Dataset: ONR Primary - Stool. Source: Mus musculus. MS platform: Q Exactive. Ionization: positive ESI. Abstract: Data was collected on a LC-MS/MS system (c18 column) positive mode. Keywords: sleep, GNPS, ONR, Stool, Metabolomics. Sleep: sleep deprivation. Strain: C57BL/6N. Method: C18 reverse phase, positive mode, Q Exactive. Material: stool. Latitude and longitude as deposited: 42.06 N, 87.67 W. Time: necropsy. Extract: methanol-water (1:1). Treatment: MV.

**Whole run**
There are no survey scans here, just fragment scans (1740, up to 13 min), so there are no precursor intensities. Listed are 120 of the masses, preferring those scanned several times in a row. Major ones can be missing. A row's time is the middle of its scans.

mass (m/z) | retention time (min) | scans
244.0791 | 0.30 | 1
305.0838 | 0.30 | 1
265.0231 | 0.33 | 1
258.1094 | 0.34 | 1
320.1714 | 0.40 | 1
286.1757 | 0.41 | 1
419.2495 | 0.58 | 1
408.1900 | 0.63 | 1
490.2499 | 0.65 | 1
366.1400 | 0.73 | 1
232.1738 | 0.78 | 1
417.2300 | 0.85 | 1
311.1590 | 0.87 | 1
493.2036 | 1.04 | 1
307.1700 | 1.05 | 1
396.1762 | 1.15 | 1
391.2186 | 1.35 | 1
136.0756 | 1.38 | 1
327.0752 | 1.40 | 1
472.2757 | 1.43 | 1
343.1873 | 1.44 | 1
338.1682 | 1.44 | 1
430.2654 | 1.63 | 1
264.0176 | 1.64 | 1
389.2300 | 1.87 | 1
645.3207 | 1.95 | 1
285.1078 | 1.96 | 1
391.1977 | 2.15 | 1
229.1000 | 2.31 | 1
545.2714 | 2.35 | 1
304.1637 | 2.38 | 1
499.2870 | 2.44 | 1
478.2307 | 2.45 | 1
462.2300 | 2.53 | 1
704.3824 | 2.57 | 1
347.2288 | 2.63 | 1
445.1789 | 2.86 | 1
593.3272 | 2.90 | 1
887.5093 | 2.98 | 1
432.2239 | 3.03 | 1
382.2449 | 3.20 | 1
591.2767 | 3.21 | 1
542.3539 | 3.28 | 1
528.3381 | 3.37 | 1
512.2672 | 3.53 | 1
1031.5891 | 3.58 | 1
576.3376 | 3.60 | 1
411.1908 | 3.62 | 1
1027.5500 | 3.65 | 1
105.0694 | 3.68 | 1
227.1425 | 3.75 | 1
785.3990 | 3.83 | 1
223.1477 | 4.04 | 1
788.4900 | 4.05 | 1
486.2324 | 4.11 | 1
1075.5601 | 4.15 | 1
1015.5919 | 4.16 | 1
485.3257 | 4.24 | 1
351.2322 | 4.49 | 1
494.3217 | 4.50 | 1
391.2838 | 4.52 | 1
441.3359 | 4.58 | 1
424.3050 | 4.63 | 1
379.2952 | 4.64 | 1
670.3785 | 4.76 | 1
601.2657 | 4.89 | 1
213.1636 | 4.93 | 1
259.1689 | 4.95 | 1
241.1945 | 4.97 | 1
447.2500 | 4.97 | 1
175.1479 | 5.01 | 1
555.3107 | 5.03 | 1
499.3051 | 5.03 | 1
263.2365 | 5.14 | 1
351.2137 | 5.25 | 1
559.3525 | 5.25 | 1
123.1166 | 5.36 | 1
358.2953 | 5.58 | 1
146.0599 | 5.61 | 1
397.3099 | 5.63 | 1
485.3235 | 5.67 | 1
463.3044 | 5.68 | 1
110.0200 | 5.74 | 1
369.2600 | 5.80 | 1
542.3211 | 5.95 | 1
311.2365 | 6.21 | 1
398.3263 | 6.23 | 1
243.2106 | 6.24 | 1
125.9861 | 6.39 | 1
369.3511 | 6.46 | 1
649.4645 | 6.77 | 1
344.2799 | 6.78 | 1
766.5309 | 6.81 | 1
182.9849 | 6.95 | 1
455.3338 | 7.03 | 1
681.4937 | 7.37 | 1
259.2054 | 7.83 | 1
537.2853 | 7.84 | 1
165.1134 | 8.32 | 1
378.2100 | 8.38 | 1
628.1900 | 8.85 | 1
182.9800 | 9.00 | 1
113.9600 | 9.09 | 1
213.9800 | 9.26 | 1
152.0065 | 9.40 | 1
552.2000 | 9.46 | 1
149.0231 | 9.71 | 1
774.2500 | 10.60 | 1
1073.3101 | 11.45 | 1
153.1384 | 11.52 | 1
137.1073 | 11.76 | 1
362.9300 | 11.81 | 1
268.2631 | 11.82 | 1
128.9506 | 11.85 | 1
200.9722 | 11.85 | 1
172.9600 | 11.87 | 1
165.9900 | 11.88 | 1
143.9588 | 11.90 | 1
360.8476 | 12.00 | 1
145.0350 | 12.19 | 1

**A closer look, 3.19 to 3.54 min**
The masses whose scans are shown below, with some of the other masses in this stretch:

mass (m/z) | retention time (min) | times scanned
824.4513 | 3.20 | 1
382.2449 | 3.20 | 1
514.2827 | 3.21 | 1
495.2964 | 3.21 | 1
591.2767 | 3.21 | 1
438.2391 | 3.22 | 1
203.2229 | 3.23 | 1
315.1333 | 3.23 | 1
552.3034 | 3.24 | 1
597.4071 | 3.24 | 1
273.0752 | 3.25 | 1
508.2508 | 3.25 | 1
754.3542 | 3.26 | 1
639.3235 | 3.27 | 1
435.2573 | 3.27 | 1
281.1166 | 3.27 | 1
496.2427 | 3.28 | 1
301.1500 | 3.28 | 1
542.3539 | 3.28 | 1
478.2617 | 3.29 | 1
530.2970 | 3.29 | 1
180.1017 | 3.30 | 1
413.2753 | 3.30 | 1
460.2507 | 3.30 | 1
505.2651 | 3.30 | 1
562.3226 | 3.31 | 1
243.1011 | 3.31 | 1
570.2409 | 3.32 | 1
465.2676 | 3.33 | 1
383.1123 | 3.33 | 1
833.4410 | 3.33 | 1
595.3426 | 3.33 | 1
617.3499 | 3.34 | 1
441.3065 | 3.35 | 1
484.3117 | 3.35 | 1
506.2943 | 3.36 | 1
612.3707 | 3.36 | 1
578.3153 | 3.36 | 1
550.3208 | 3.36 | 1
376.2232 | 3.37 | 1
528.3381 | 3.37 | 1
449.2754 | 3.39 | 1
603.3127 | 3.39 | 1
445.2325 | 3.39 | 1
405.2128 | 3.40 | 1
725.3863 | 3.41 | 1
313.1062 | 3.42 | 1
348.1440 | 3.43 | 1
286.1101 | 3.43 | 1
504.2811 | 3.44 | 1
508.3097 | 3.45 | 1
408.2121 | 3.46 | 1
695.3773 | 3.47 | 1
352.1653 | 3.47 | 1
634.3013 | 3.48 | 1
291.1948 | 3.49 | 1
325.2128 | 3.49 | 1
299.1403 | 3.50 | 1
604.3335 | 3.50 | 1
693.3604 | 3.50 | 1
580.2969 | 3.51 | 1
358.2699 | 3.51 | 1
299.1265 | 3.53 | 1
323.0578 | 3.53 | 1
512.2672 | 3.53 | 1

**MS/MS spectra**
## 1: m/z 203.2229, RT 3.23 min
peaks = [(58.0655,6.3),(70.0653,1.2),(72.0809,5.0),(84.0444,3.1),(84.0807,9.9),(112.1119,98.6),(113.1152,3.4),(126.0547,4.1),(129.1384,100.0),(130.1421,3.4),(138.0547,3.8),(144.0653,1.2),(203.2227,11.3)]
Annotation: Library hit: Spermine; C10H26N4; [M+H]+; C(CCCNCCCN)NCCCN.
Peak assignments: 58.0655 C3H8N+; 72.0809 C4H10N+; 84.0807 C5H10N+; 129.1384 C7H17N2+ (*CCCCNCCCN); 203.2227 C10H27N4+ precursor

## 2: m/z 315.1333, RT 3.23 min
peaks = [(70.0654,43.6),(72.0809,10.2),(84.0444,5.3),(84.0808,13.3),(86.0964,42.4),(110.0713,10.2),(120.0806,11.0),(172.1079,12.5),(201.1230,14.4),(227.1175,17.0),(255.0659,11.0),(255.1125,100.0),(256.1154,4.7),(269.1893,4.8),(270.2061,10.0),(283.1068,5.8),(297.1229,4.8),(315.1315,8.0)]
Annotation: Likely formula C17H18N2O4 ([M+H]+, ion C17H19N2O4+). (p = 0.82).
Structure candidates for C17H18N2O4 [M+H]+, most likely first: DMCM, CCc1c(C(=O)OC)ncc2[nH]c3cc(OC)c(OC)cc3c12, p=0.28; not listed, p=0.72
Peak assignments: 70.0654 C4H8N+; 72.0809 C4H10N+; 84.0444 C4H6NO+; 84.0808 C5H10N+; 86.0964 C5H12N+; 120.0806 C8H10N+; 227.1175 C14H15N2O+; 255.0659 C15H11O4+; 255.1125 C15H15N2O2+; 283.1068 C16H15N2O3+; 297.1229 C17H17N2O3+; 315.1315 C17H19N2O4+ precursor

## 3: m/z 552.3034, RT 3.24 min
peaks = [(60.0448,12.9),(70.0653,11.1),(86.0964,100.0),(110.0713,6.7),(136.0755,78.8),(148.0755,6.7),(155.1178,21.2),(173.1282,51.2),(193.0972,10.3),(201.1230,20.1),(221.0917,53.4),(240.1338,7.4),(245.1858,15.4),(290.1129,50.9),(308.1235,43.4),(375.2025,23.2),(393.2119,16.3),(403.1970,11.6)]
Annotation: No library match. No formula scored well. Small ions: 173.1282 C8H17N2O2+, 155.1178 C8H15N2O+, 136.0755 C8H10NO+, 110.0713 C5H8N3+, 86.0964 C5H12N+, 70.0653 C4H8N+, 60.0448 C2H6NO+. Possible markers: 136.0755 (tyrosine immonium), 86.0964 (leucine or isoleucine immonium).

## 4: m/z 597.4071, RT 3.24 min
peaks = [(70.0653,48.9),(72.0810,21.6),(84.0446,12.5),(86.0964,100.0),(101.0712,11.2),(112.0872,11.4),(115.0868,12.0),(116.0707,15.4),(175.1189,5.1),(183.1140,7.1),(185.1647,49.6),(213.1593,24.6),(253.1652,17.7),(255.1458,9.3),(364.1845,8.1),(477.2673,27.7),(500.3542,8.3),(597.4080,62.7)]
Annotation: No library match. No formula scored well. Small ions: 116.0707 C5H10NO2+, 115.0868 C5H11N2O+, 101.0712 C4H9N2O+, 86.0964 C5H12N+, 84.0446 C4H6NO+, 72.0810 C4H10N+, 70.0653 C4H8N+. Possible markers: 86.0964 (leucine or isoleucine immonium), 70.0653 (proline immonium).

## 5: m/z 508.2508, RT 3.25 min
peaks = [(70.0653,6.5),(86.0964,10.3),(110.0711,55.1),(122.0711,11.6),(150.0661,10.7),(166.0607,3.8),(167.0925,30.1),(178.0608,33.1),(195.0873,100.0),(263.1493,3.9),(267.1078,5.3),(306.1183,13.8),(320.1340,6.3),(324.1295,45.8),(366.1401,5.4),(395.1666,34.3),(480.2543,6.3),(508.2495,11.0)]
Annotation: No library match. Formula candidates: C22H34N7O7+ 0.20. Small ions: 167.0925 C7H11N4O+, 122.0711 C6H8N3+, 110.0711 C5H8N3+, 86.0964 C5H12N+, 70.0653 C4H8N+. Possible markers: 110.0711 (histidine immonium).

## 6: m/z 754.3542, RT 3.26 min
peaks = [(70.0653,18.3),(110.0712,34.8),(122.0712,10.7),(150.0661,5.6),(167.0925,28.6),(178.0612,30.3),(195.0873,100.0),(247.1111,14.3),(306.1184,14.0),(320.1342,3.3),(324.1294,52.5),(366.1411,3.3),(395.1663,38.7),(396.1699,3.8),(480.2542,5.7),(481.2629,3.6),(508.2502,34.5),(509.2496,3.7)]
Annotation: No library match. No formula scored well. Small ions: 167.0925 C7H11N4O+, 122.0712 C6H8N3+, 110.0712 C5H8N3+, 70.0653 C4H8N+. Possible markers: 110.0712 (histidine immonium), 70.0653 (proline immonium).

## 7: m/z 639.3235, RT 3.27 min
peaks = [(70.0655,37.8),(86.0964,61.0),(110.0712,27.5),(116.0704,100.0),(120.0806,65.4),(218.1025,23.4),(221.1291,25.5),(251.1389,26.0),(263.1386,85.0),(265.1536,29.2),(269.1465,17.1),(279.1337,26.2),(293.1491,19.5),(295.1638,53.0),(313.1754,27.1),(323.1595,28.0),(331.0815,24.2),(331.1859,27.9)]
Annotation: Likely formula C30H46N4O11 ([M+H]+, ion C30H47N4O11+). (p = 0.93). Class: Carboxylic acids and derivatives.
Structure candidates for C30H46N4O11 [M+H]+, most likely first: CC(C)CC(NC(=O)C(NCC(=O)C(O)C(O)C(O)CO)C(C)O)C(=O)NC(Cc1ccccc1)C(=O)N1CCCC1C(=O)O (in silico), p=0.18; not listed, p=0.82
Peak assignments: 70.0655 C4H8N+; 86.0964 C5H12N+; 110.0712 C5H8N3+; 116.0704 C5H10NO2+; 120.0806 C8H10N+; 218.1025 C9H16NO5+; 221.1291 C12H17N2O2+; 251.1389 C13H19N2O3+; 263.1386 C14H19N2O3+; 265.1536 C14H21N2O3+; 279.1337 C14H19N2O4+; 293.1491 C15H21N2O4+; 295.1638 C15H23N2O4+; 313.1754 C15H25N2O5+; 323.1595 C16H23N2O5+; 331.1859 C15H27N2O6+

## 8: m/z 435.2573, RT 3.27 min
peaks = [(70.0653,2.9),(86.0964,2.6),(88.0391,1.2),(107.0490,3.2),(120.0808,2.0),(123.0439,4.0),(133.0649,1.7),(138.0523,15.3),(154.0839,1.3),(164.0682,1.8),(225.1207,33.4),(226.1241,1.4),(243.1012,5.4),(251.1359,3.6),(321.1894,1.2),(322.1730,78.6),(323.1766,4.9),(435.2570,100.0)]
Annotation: Likely formula C20H36N4O5 ([M+Na]+, ion C20H36N4NaO5+). (p = 0.97).
Peak assignments: 107.0490 C7H7O+; 123.0439 C7H7O2+; 138.0523 C5H9NNaO2+; 225.1207 C9H18N2NaO3+; 251.1359 C11H20N2NaO3+; 322.1730 C14H25N3NaO4+; 435.2570 C20H36N4NaO5+ precursor

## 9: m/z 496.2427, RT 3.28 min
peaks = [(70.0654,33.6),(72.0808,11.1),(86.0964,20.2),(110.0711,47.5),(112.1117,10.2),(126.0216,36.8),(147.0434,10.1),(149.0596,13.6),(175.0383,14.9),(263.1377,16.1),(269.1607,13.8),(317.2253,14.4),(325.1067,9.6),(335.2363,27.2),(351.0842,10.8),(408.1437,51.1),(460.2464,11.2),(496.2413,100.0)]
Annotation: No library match. Formula candidates: C19H38N5O8S+ 0.15. Small ions: 112.1117 C7H14N+, 110.0711 C5H8N3+, 86.0964 C5H12N+, 72.0808 C4H10N+, 70.0654 C4H8N+. Possible markers: 110.0711 (histidine immonium), 86.0964 (leucine or isoleucine immonium), 70.0654 (proline immonium).

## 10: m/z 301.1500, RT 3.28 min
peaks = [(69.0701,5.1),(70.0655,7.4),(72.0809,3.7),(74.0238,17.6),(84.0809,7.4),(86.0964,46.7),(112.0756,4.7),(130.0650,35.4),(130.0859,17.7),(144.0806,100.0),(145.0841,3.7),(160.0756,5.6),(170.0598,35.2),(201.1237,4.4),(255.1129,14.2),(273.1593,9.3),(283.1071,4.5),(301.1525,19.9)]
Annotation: Best ion formula, uncertain: C12H21N4O5+. This spectrum alone may not be enough to confirm it. (p = 0.79).
Peak assignments: 69.0701 C5H9+; 70.0655 C4H8N+; 74.0238 C2H4NO2+; 84.0809 C5H10N+; 86.0964 C5H12N+; 112.0756 C6H10NO+; 130.0650 C9H8N+; 130.0859 C6H12NO2+; 144.0806 C10H10N+; 160.0756 C10H10NO+; 170.0598 C11H8NO+; 201.1237 C9H17N2O3+; 301.1525 C12H21N4O5+ precursor

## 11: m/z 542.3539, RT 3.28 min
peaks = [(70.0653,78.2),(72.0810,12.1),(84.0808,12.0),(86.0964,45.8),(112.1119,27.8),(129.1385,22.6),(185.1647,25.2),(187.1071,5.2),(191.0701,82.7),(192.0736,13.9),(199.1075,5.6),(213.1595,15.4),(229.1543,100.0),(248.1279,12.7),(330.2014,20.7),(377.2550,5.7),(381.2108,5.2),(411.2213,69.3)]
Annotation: Likely formula C26H47N5O7 ([M+H]+, ion C26H48N5O7+). (p = 0.79).
Peak assignments: 70.0653 C4H8N+; 72.0810 C4H10N+; 84.0808 C5H10N+; 86.0964 C5H12N+; 112.1119 C7H14N+; 129.1385 C7H17N2+; 185.1647 C10H21N2O+; 187.1071 C8H15N2O3+; 191.0701 C11H11O3+; 199.1075 C9H15N2O3+; 213.1595 C11H21N2O2+; 229.1543 C11H21N2O3+; 248.1279 C14H18NO3+; 330.2014 C15H28N3O5+; 377.2550 C20H33N4O3+

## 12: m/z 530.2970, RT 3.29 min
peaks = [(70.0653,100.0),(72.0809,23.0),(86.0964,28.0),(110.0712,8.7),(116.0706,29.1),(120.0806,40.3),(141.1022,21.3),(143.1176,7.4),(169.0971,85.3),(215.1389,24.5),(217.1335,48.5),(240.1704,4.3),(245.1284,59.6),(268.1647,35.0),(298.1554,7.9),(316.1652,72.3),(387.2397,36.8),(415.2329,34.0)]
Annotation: Likely formula C27H39N5O6 ([M+H]+, ion C27H40N5O6+). (p = 0.94). Class: Polypeptides.
Structure candidates for C27H39N5O6 [M+H]+, most likely first: CC(NC(=O)C1CCCN1C(=O)C(N)Cc1ccccc1)C(=O)NC(C(=O)N1CCCC1C(=O)O)C(C)C (in silico), p=0.13; not listed, p=0.87
Peak assignments: 70.0653 C4H8N+; 72.0809 C4H10N+; 86.0964 C5H12N+; 110.0712 C5H8N3+; 116.0706 C5H10NO2+; 120.0806 C8H10N+; 141.1022 C7H13N2O+; 143.1176 C7H15N2O+; 169.0971 C8H13N2O2+; 215.1389 C10H19N2O3+; 217.1335 C13H17N2O+; 240.1704 C12H22N3O2+; 245.1284 C14H17N2O2+; 268.1647 C13H22N3O3+; 298.1554 C17H20N3O2+; 316.1652 C17H22N3O3+; 387.2397 C21H31N4O3+; 415.2329 C22H31N4O4+

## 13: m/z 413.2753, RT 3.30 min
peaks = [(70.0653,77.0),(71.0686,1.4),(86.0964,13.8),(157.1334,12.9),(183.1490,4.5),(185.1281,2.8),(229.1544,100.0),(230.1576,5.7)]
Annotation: Comes out with scan 8, and together they fit one molecule, C20H36N4O5, as [M+Na]+ there and [M+H]+ here. That would make the ion C20H37N4O5+.
Peak assignments: 70.0653 C4H8N+; 86.0964 C5H12N+; 157.1334 C8H17N2O+; 183.1490 C10H19N2O+; 229.1544 C11H21N2O3+

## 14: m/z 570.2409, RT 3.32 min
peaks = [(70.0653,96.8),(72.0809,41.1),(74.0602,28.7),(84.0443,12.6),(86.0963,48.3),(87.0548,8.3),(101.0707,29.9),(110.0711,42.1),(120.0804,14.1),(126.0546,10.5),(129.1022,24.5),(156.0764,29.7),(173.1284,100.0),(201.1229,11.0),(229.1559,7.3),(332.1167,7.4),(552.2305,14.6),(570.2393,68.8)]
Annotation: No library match. No formula scored well. Mass differences fit H2O to 552.2305. Small ions: 173.1284 C8H17N2O2+, 156.0764 C6H10N3O2+, 129.1022 C6H13N2O+, 126.0546 C6H8NO2+, 120.0804 C8H10N+, 110.0711 C5H8N3+, 101.0707 C4H9N2O+, 87.0548 C3H7N2O+, 86.0963 C5H12N+, 84.0443 C4H6NO+, 74.0602 C3H8NO+, 72.0809 C4H10N+, 70.0653 C4H8N+. Possible markers: 110.0711 (histidine immonium), 86.0963 (leucine or isoleucine immonium), 70.0653 (proline immonium).

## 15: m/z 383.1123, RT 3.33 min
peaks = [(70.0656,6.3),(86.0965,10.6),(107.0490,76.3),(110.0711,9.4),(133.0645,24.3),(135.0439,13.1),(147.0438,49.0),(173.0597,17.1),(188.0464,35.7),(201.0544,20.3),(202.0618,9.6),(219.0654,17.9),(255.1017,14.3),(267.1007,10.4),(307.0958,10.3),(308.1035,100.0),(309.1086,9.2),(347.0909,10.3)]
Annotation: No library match. Formula candidates: C14H19N6O5S+ 0.44. Mass differences fit 2 H2O to 347.0909. Small ions: 110.0711 C5H8N3+, 107.0490 C7H7O+, 86.0965 C5H12N+, 70.0656 C4H8N+.

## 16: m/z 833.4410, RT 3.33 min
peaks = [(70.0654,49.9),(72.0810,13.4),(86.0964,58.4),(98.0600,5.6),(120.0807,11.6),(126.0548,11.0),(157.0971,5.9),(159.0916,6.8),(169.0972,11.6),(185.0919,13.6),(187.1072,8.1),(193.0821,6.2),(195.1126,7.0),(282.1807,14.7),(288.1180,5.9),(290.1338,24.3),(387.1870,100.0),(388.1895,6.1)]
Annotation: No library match. No formula scored well. Small ions: 169.0972 C8H13N2O2+, 159.0916 C10H11N2+, 157.0971 C7H13N2O2+, 126.0548 C6H8NO2+, 120.0807 C8H10N+, 98.0600 C5H8NO+, 86.0964 C5H12N+, 72.0810 C4H10N+, 70.0654 C4H8N+. Possible markers: 86.0964 (leucine or isoleucine immonium), 70.0654 (proline immonium).

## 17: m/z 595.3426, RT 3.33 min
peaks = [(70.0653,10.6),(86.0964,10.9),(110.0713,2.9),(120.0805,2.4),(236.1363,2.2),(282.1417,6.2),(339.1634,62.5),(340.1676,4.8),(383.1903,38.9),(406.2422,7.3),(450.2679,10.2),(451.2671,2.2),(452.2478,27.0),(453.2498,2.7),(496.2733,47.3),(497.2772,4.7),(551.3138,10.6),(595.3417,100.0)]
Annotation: Best ion formula, uncertain: C26H48N6NaO8+. (p = 0.54).
Peak assignments: 70.0653 C4H8N+; 86.0964 C5H12N+; 110.0713 C5H8N3+; 339.1634 C13H24N4NaO5+; 383.1903 C15H28N4NaO6+; 450.2679 C20H37N5NaO5+; 452.2478 C19H35N5NaO6+; 496.2733 C21H39N5NaO7+; 551.3138 C24H44N6NaO7+; 595.3417 C26H48N6NaO8+ precursor

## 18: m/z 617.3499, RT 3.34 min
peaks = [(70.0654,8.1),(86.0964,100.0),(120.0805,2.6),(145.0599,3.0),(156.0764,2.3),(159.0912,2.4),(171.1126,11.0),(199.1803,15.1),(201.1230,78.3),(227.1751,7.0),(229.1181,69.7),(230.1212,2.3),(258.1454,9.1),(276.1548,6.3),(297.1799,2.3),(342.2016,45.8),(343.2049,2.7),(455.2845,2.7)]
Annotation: Best ion formula, uncertain: C27H49N6O10+. (p = 0.77).
Peak assignments: 70.0654 C4H8N+; 86.0964 C5H12N+; 171.1126 C8H15N2O2+; 199.1803 C11H23N2O+; 201.1230 C9H17N2O3+; 227.1751 C12H23N2O2+; 229.1181 C10H17N2O4+; 258.1454 C11H20N3O4+; 276.1548 C11H22N3O5+; 342.2016 C16H28N3O5+

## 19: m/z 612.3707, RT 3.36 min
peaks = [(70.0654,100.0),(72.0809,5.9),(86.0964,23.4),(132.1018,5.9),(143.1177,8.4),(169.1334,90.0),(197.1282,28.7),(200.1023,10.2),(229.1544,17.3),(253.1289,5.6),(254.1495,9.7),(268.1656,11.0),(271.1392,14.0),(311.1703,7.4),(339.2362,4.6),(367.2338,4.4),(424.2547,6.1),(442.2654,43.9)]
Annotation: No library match. No formula scored well. Small ions: 169.1334 C9H17N2O+, 143.1177 C7H15N2O+, 132.1018 C6H14NO2+, 86.0964 C5H12N+, 72.0809 C4H10N+, 70.0654 C4H8N+. Possible markers: 86.0964 (leucine or isoleucine immonium), 70.0654 (proline immonium).

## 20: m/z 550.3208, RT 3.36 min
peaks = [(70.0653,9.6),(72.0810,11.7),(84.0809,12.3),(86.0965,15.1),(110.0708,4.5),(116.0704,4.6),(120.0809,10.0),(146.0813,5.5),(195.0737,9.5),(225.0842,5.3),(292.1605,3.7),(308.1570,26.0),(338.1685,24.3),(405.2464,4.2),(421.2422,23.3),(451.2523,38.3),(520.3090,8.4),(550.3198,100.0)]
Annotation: Best ion formula, uncertain: C25H45N5NaO7+. (p = 0.77).
Peak assignments: 70.0653 C4H8N+; 72.0810 C4H10N+; 84.0809 C5H10N+; 86.0965 C5H12N+; 110.0708 C5H8N3+; 116.0704 C5H10NO2+; 120.0809 C8H10N+; 146.0813 C6H12NO3+; 195.0737 C7H12N2NaO3+; 225.0842 C8H14N2NaO4+; 292.1605 C10H22N5O5+; 338.1685 C14H25N3NaO5+; 405.2464 C19H34N4NaO4+; 421.2422 C19H34N4NaO5+; 451.2523 C20H36N4NaO6+; 520.3090 C24H43N5NaO6+; 550.3198 C25H45N5NaO7+ precursor

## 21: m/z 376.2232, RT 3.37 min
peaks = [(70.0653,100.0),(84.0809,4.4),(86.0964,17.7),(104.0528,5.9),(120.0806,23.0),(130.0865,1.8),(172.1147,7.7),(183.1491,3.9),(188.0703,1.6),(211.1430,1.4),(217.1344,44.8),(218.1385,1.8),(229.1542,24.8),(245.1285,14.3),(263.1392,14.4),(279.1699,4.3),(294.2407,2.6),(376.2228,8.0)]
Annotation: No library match. No formula scored well. Small ions: 120.0806 C8H10N+, 86.0964 C5H12N+, 70.0653 C4H8N+. Possible markers: 120.0806 (phenylalanine immonium), 86.0964 (leucine or isoleucine immonium), 70.0653 (proline immonium).

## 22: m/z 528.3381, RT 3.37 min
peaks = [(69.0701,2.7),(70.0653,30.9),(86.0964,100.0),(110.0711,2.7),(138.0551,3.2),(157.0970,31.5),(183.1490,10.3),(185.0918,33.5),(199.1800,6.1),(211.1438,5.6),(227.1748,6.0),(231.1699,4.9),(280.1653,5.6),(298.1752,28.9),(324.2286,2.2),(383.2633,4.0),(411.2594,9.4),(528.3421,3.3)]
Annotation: Best ion formula, uncertain: C25H46N5O7+. (p = 0.77).
Peak assignments: 70.0653 C4H8N+; 86.0964 C5H12N+; 157.0970 C7H13N2O2+; 183.1490 C10H19N2O+; 185.0918 C8H13N2O3+; 199.1800 C11H23N2O+; 211.1438 C11H19N2O2+; 227.1748 C12H23N2O2+; 231.1699 C11H23N2O3+; 280.1653 C14H22N3O3+; 298.1752 C14H24N3O4+; 411.2594 C20H35N4O5+; 528.3421 C25H46N5O7+ precursor

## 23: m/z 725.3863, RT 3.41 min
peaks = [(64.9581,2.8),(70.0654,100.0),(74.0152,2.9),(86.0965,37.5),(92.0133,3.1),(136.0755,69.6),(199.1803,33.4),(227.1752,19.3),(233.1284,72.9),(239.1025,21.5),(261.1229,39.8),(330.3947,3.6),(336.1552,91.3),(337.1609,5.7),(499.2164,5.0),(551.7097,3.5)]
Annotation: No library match. No formula scored well. Small ions: 136.0755 C8H10NO+, 86.0965 C5H12N+, 70.0654 C4H8N+. Possible markers: 136.0755 (tyrosine immonium), 86.0965 (leucine or isoleucine immonium), 70.0654 (proline immonium).

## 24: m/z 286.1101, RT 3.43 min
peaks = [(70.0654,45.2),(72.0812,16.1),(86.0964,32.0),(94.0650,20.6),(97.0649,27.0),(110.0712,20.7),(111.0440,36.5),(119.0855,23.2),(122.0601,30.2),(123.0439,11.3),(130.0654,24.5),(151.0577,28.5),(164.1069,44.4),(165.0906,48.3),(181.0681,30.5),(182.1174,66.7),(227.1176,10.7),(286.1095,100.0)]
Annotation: Best ion formula, uncertain: C13H20NO4S+. This spectrum alone may not be enough to confirm it. (p = 0.56).
Peak assignments: 70.0654 C4H8N+; 72.0812 C4H10N+; 86.0964 C5H12N+; 94.0650 C6H8N+; 97.0649 C6H9O+; 111.0440 C6H7O2+; 119.0855 C9H11+; 122.0601 C7H8NO+; 123.0439 C7H7O2+; 130.0654 C9H8N+; 151.0577 C9H11S+; 164.1069 C10H14NO+; 165.0906 C10H13O2+; 181.0681 C10H13OS+; 182.1174 C10H16NO2+; 286.1095 C13H20NO4S+ precursor

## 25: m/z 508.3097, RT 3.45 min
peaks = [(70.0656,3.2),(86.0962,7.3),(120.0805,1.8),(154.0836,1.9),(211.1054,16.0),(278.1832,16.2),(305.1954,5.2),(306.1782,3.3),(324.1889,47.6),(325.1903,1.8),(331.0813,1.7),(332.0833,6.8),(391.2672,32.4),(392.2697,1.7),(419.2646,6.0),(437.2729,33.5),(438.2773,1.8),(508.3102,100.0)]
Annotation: Best ion formula, uncertain: C23H43N5NaO6+. (p = 0.80).
Structure candidates for C23H43N5O6 [M+Na]+, most likely first: CCC(C)C(NC(=O)C(NC(=O)C(CC(C)C)NC(=O)C(C)N)C(C)C)C(=O)NC(C)C(=O)O, p=0.15; CC(C)CC(N)C(=O)NC(C)C(=O)NC(C)C(=O)NC(C(=O)NC(CC(C)C)C(=O)O)C(C)C, p=0.06; CCC(C)C(N)C(=O)NC(C)C(=O)NC(C)C(=O)NC(C(=O)NC(CC(C)C)C(=O)O)C(C)C, p=0.05; CCC(C)C(N)C(=O)NC(C)C(=O)NC(C)C(=O)NC(CC(C)C)C(=O)NC(C(=O)O)C(C)C, p=0.05; not listed, p=0.69
Peak assignments: 70.0656 C4H8N+; 86.0962 C5H12N+; 211.1054 C8H16N2NaO3+; 278.1832 C13H25N3NaO2+; 324.1889 C14H27N3NaO4+; 391.2672 C19H36N4NaO3+; 419.2646 C22H35N4O4+; 437.2729 C20H38N4NaO5+; 508.3102 C23H43N5NaO6+ precursor

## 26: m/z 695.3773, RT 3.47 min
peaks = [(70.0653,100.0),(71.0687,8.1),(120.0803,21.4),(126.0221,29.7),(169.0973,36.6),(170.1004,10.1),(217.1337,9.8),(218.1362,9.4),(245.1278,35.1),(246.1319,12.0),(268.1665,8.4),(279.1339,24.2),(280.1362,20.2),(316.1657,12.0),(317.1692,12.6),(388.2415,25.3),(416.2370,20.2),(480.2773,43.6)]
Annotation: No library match. No formula scored well. Small ions: 169.0973 C8H13N2O2+, 120.0803 C8H10N+, 70.0653 C4H8N+. Possible markers: 120.0803 (phenylalanine immonium), 70.0653 (proline immonium).

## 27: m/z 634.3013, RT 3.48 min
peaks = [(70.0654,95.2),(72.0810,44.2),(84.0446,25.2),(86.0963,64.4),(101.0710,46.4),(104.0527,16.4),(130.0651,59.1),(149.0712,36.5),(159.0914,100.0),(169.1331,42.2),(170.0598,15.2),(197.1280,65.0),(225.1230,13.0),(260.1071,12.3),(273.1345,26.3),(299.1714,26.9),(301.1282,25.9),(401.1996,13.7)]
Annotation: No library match. No formula scored well. Small ions: 159.0914 C10H11N2+, 130.0651 C9H8N+, 101.0710 C4H9N2O+, 86.0963 C5H12N+, 84.0446 C4H6NO+, 72.0810 C4H10N+, 70.0654 C4H8N+. Possible markers: 159.0914 (tryptophan immonium), 130.0651 (indole methylene), 86.0963 (leucine or isoleucine immonium).

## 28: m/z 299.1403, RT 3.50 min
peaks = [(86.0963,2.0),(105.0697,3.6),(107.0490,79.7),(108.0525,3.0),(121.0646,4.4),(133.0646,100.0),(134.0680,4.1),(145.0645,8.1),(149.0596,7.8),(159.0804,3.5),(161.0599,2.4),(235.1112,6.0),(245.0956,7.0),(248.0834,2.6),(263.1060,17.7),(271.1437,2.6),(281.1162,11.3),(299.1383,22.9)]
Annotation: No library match. Formula candidates: C15H24O4P+ 0.41. Small ions: 107.0490 C7H7O+.

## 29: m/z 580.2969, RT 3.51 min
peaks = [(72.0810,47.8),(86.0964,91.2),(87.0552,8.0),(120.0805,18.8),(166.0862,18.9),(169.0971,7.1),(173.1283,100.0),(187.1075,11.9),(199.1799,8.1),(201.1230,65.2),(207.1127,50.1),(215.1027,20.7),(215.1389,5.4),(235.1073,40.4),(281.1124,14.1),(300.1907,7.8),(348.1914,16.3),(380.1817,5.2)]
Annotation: Best ion formula, uncertain: C27H42N5O9+. (p = 0.84).
Structure candidates for C27H41N5O9 [M+H]+, most likely first: CCC(C)C(NC(=O)C(N)CO)C(=O)NC(CC(=O)O)C(=O)NC(C(=O)NC(Cc1ccccc1)C(=O)O)C(C)C (in silico), p=0.05; CC(C)CC(NC(=O)C(CC(=O)O)NC(=O)C(N)C(C)C)C(=O)NC(CO)C(=O)NC(Cc1ccccc1)C(=O)O (in silico), p=0.05; CC(C)CC(NC(=O)C(NC(=O)C(N)CC(=O)O)C(C)C)C(=O)NC(CO)C(=O)NC(Cc1ccccc1)C(=O)O (in silico), p=0.03; not listed, p=0.87
Peak assignments: 72.0810 C4H10N+; 86.0964 C5H12N+; 87.0552 C3H7N2O+; 120.0805 C8H10N+; 166.0862 C9H12NO2+; 169.0971 C8H13N2O2+; 173.1283 C8H17N2O2+; 187.1075 C8H15N2O3+; 199.1799 C11H23N2O+; 201.1230 C9H17N2O3+; 207.1127 C11H15N2O2+; 215.1027 C9H15N2O4+; 215.1389 C10H19N2O3+; 235.1073 C12H15N2O3+; 281.1124 C13H17N2O5+; 300.1907 C14H26N3O4+; 348.1914 C18H26N3O4+; 380.1817 C18H26N3O6+

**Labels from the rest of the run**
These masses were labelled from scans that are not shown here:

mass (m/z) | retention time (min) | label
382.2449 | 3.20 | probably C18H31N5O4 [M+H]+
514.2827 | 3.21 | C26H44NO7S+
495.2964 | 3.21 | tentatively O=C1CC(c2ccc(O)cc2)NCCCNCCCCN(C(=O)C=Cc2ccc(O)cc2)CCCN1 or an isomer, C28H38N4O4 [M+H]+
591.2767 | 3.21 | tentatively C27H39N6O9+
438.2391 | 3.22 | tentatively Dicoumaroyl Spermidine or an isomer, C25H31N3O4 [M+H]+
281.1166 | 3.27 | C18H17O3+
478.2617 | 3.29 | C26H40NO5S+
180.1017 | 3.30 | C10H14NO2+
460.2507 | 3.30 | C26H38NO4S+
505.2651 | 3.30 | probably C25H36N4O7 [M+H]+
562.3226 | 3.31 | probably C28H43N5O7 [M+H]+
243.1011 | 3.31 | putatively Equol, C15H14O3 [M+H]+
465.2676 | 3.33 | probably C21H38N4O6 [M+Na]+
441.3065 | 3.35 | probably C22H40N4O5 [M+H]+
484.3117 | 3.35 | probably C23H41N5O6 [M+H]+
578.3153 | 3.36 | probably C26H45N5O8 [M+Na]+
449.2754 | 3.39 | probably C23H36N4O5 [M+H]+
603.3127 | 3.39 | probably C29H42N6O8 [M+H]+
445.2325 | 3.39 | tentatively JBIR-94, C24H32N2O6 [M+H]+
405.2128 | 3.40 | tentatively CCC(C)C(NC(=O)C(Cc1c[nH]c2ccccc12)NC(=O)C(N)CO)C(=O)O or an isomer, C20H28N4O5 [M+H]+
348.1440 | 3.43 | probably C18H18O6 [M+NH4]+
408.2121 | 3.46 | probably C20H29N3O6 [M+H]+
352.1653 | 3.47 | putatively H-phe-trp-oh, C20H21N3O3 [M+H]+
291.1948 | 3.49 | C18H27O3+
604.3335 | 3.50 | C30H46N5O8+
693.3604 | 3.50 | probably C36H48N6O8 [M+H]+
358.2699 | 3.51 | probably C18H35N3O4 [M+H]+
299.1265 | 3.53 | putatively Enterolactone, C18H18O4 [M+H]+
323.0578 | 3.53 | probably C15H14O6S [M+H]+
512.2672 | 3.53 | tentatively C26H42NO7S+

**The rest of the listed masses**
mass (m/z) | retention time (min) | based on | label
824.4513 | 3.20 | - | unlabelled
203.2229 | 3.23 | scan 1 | putatively Spermine, C10H26N4 [M+H]+
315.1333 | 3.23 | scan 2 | probably C17H18N2O4 [M+H]+
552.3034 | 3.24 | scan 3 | unlabelled
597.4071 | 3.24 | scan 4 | unlabelled
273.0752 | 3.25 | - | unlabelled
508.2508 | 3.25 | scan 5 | unlabelled
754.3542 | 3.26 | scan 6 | unlabelled
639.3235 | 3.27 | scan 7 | probably C30H46N4O11 [M+H]+
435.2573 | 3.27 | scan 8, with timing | probably [M+Na]+ of the molecule that gives 413.2753 (C20H36N4O5)
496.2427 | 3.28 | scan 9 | unlabelled
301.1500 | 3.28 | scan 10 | tentatively C12H21N4O5+
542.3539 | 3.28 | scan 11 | probably C26H47N5O7 [M+H]+
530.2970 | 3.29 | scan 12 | probably C27H39N5O6 [M+H]+
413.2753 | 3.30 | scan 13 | probably C20H36N4O5 [M+H]+
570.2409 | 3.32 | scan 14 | unlabelled
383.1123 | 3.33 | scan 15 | unlabelled
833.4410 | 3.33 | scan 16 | unlabelled
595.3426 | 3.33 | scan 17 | tentatively C26H48N6NaO8+
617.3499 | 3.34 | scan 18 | tentatively C27H49N6O10+
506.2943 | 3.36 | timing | probably [M+Na]+ of the molecule that gives 484.3117 (C23H41N5O6)
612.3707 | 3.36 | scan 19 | unlabelled
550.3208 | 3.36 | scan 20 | tentatively C25H45N5NaO7+
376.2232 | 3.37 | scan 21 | unlabelled
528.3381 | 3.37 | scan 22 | tentatively C25H46N5O7+
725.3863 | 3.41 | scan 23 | unlabelled
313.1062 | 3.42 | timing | probably [M+H-H2O]+ of the molecule that gives 348.1440 (C18H18O6)
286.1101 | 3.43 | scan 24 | tentatively C13H20NO4S+
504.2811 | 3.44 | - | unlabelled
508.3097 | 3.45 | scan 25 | tentatively C23H43N5NaO6+
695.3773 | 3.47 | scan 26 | unlabelled
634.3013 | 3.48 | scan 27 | unlabelled
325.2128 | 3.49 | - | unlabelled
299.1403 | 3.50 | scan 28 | unlabelled
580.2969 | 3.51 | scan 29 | tentatively C27H42N5O9+

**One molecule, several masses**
- At 3.30 min, 2 masses probably come from one molecule, C20H36N4O5: 413.2753 [M+H]+ and 435.2573 [M+Na]+.
- At 3.35 min, 2 masses probably come from one molecule, C23H41N5O6: 484.3117 [M+H]+ and 506.2943 [M+Na]+.
- At 3.43 min, 2 masses probably come from one molecule, C18H18O6: 348.1440 [M+NH4]+ and 313.1062 [M+H-H2O]+.